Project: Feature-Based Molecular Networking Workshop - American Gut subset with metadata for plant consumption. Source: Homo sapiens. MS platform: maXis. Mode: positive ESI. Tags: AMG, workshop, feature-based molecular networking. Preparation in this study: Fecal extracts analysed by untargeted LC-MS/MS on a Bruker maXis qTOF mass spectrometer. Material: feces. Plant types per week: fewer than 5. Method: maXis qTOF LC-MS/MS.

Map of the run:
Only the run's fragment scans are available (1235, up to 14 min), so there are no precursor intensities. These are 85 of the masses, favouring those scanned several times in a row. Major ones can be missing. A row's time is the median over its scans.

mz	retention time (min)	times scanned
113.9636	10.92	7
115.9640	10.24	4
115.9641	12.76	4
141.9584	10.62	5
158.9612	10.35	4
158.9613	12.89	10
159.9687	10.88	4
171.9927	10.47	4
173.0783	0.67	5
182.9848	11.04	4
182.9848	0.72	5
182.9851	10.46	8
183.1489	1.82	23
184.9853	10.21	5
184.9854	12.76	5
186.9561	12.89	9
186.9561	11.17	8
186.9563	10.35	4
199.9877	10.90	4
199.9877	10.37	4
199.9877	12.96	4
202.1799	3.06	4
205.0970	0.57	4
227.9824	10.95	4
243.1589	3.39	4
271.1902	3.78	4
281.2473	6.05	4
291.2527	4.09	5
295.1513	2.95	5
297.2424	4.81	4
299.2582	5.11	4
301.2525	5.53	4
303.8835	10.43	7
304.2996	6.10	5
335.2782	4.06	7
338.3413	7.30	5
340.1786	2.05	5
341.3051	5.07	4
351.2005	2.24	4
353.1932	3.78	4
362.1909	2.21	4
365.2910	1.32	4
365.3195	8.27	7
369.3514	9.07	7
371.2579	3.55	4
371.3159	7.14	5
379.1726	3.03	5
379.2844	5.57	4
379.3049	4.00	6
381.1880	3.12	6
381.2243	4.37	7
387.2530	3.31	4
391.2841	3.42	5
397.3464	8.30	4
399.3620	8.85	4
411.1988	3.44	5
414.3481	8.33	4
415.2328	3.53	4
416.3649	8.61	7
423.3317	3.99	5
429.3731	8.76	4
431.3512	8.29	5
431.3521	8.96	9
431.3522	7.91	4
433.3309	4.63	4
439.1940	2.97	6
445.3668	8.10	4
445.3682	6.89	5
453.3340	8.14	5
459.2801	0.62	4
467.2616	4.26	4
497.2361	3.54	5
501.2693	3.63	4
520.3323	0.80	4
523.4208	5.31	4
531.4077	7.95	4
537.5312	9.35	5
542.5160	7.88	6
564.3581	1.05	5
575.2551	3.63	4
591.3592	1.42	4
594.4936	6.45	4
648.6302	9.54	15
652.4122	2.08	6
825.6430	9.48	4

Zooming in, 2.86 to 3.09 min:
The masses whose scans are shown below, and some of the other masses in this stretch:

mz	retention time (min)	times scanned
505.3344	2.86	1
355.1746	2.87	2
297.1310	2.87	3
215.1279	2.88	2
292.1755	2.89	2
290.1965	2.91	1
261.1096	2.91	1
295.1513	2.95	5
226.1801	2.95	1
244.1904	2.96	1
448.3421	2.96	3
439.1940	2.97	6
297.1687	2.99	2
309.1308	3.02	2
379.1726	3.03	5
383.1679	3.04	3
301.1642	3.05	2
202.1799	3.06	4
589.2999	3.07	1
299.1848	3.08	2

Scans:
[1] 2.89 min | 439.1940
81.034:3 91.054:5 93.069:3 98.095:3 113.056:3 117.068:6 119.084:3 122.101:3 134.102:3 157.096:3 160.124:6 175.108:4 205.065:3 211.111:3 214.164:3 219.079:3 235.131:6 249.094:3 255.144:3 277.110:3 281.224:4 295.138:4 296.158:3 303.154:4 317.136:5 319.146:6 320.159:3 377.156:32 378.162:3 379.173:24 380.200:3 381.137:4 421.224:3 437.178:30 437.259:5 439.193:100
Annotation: Mass differences fit C2H4O2 to 379.173. Peaks explained: 379.173 C18H28NaO7+, 377.156 C18H26NaO7+, 235.131 C12H20NaO3+, 91.054 C7H7+. Ion formula probably C20H32NaO9+.

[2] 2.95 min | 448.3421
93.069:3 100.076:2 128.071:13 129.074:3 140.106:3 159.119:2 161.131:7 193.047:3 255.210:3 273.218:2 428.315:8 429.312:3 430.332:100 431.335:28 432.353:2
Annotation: Assigned ions: 430.332 C27H44NO3+, 128.071 C6H10NO2+. The ion is C27H46NO4+. Likely class: Steroids and steroid derivatives.

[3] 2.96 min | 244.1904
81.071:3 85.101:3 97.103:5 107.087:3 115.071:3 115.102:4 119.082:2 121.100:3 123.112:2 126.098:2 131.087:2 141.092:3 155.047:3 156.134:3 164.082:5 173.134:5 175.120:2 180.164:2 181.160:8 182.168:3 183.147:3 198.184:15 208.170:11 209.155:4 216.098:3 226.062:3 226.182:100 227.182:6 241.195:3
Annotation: Mass differences fit 2 H2O to 208.170, CH2O2 to 198.184. Assigned product ions: 208.170 C13H22NO+, 198.184 C12H24NO+. Likely formula C13H25NO3 ([M+H]+, ion C13H26NO3+).

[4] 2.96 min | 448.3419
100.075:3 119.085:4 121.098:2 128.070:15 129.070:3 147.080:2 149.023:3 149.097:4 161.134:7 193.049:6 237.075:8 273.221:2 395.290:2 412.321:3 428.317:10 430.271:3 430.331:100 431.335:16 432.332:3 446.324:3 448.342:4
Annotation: Assigned ions: 430.331 C27H44NO3+, 193.049 C10H9O4+. The ion is C27H46NO4+. Likely class: Steroids and steroid derivatives.

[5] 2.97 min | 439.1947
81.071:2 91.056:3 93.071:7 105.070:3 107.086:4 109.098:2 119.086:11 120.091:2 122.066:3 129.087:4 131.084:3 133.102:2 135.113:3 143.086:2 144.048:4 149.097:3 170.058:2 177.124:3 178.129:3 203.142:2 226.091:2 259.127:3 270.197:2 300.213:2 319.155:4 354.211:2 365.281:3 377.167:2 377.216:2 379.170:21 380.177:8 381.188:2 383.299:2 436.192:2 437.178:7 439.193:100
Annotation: The ion is C20H32NaO9+. This scan alone may not settle the call.

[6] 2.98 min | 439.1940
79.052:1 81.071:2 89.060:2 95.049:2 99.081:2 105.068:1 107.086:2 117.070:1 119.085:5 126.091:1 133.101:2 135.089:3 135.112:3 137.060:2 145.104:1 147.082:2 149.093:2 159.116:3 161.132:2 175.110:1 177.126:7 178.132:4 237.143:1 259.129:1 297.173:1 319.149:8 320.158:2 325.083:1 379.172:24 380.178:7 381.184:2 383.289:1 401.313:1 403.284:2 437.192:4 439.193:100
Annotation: Mass differences fit C2H4O2 to 379.172. Likely formula C20H32O9 ([M+Na]+, ion C20H32NaO9+). This scan alone may not settle the call.
Candidates for C20H32O9 [M+Na]+, with the chance of each:
  CCCCC(OC(C)=O)C(OC(C)=O)C(OC(C)=O)C(CCCC=O)OC(C)=O (8%)
  CC(=O)OC(C)CC(CC(CC1CC(OC(C)=O)CCO1)OC(C)=O)OC(C)=O (6%)
  other (86%)

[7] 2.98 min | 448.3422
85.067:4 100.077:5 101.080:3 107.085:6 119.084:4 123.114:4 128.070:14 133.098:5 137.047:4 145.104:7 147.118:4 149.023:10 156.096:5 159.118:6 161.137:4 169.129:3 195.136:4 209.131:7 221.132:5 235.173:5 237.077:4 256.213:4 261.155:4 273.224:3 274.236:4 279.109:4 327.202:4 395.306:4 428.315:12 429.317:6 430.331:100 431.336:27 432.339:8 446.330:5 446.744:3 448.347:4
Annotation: Mass differences fit H2O to 430.331. Formula candidates: C27H46NO4+, score 0.86. Top candidate: [M+H]+ of C27H45NO4. Under C27H46NO4+: assigned product ions: 430.331 C27H44NO3+, 221.132 C17H17+, 149.023 C8H5O3+, 128.070 C6H10NO2+, 107.085 C8H11+, 100.077 C5H10NO+.

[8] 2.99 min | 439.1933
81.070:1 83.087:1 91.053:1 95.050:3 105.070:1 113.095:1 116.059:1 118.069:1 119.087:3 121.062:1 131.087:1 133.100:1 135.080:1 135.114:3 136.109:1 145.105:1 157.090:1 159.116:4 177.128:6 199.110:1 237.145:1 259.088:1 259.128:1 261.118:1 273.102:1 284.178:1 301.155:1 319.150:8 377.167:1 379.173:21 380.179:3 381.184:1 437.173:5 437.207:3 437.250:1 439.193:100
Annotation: Assigned ions: 379.173 C18H28NaO7+, 177.128 C12H17O+, 159.116 C12H15+. Likely formula C20H32O9 ([M+Na]+, ion C20H32NaO9+).
Candidates for C20H32O9 [M+Na]+, with the chance of each:
  CCCCC(OC(C)=O)C(OC(C)=O)C(OC(C)=O)C(CCCC=O)OC(C)=O (8%)
  CC(=O)OC(C)CC(CC(CC1CC(OC(C)=O)CCO1)OC(C)=O)OC(C)=O (7%)
  other (85%)

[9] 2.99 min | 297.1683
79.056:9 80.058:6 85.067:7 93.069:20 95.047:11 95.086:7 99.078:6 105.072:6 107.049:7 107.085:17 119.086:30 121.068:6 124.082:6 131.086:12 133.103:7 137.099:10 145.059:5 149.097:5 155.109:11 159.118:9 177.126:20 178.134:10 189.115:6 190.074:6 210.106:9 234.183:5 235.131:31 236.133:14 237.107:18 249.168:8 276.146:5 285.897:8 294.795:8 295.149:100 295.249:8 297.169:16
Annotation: Small ions: 131.086 C10H11+, 107.085 C8H11+.

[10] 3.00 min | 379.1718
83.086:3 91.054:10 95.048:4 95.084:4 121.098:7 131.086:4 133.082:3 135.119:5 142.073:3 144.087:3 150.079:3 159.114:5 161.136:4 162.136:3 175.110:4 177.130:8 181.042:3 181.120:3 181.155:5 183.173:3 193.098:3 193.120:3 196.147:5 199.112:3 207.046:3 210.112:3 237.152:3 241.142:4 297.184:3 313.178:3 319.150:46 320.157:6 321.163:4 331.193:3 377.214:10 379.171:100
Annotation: Mass differences fit C2H4O2 to 319.150. Assigned ions: 175.110 C10H16NaO+, 131.086 C10H11+, 91.054 C7H7+. Ion formula probably C18H28NaO7+.

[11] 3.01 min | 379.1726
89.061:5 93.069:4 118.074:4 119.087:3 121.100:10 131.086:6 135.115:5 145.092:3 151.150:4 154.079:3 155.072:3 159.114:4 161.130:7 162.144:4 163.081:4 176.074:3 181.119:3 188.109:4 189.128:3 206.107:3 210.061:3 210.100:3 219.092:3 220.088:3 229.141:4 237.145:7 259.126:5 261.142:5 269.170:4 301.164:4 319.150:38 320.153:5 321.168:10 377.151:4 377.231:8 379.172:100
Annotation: Fragment formulas: 321.168 C16H26NaO5+, 301.164 C15H25O6+, 237.145 C12H22NaO3+, 131.086 C10H11+. Ion formula probably C18H28NaO7+.

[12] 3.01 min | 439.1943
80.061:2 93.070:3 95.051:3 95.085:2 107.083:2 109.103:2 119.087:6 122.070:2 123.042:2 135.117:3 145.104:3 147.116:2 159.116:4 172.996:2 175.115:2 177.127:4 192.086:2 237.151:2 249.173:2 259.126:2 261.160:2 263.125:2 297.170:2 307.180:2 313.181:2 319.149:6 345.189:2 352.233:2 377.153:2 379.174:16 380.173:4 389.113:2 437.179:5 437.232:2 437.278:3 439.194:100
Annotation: Mass differences fit C2H4O2 to 379.174. The ion is C20H32NaO9+. This scan alone may not settle the call.

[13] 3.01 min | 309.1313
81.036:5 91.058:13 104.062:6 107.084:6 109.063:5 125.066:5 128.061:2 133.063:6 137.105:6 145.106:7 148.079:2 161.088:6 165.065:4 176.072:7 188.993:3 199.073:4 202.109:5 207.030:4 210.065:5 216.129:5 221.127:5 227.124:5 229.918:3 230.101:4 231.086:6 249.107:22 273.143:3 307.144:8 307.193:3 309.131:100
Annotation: Ion formula probably C14H22NaO6+. This scan alone may not settle the call.

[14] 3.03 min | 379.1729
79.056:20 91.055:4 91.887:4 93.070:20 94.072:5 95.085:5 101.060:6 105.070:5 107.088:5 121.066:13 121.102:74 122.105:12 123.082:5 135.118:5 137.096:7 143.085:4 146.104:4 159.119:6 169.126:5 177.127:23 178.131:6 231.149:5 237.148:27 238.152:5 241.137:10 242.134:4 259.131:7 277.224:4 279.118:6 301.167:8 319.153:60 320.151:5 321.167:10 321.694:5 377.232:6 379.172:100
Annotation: Fragments: 319.153 C16H24NaO5+, 237.148 C14H21O3+, 121.102 C9H13+. Likely formula C18H28O7 ([M+Na]+, ion C18H28NaO7+). Likely class: Carboxylic acids and derivatives.

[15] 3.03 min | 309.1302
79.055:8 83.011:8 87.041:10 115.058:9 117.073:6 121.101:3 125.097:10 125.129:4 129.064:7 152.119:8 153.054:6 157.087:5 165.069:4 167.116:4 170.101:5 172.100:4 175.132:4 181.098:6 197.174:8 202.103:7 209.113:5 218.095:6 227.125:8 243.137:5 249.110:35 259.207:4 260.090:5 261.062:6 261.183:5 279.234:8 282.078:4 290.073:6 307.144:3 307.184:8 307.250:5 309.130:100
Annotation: Mass differences fit C2H4O2 to 249.110. Assigned product ions: 249.110 C12H18NaO4+, 125.097 C8H13O+, 83.011 C2H4NaO2+, 79.055 C6H7+. Ion formula probably C14H22NaO6+.

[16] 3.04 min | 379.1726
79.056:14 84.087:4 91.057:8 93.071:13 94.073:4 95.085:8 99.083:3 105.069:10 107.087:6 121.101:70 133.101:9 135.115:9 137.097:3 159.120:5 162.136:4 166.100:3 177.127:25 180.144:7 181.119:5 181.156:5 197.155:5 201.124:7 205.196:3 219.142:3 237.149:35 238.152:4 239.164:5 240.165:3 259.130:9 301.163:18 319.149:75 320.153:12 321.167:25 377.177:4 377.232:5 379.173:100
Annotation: Assigned ions: 321.167 C16H26NaO5+, 237.149 C14H21O3+, 177.127 C12H17O+, 121.101 C9H13+. Likely formula C18H28O7 ([M+Na]+, ion C18H28NaO7+). Likely class: Carboxylic acids and derivatives.

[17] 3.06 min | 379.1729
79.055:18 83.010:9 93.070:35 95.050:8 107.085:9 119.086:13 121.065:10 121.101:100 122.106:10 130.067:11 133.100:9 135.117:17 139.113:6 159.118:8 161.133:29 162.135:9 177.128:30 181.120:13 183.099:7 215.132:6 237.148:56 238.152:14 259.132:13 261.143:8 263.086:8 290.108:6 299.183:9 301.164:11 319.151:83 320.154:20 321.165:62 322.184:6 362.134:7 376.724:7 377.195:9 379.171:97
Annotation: Assigned ions: 319.151 C16H24NaO5+, 237.148 C14H21O3+, 121.101 C9H13+. Likely formula C18H28O7 ([M+Na]+, ion C18H28NaO7+). Likely class: Carboxylic acids and derivatives.

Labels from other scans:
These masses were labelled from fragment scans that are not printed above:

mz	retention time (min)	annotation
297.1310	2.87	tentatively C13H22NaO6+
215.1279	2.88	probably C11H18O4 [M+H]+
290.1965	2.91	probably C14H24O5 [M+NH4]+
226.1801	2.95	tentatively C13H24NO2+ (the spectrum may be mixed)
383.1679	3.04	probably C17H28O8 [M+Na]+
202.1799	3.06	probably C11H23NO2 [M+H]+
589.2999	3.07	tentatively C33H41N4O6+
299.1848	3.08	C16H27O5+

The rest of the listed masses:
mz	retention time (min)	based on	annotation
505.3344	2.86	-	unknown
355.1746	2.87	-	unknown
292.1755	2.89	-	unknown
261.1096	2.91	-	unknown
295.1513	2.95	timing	probably [M+Na]+ of the molecule that gives 290.1965 (C14H24O5)
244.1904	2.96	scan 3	probably C13H25NO3 [M+H]+
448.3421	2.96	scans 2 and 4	C27H46NO4+
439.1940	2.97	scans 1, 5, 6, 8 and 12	probably C20H32O9 [M+Na]+
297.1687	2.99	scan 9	unknown
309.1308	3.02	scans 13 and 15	tentatively C14H22NaO6+
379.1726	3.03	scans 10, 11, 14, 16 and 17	probably C18H28O7 [M+Na]+
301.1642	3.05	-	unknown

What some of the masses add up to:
- At 2.91 min, 2 masses probably come from one molecule, C14H24O5: 290.1965 [M+NH4]+ and 295.1513 [M+Na]+.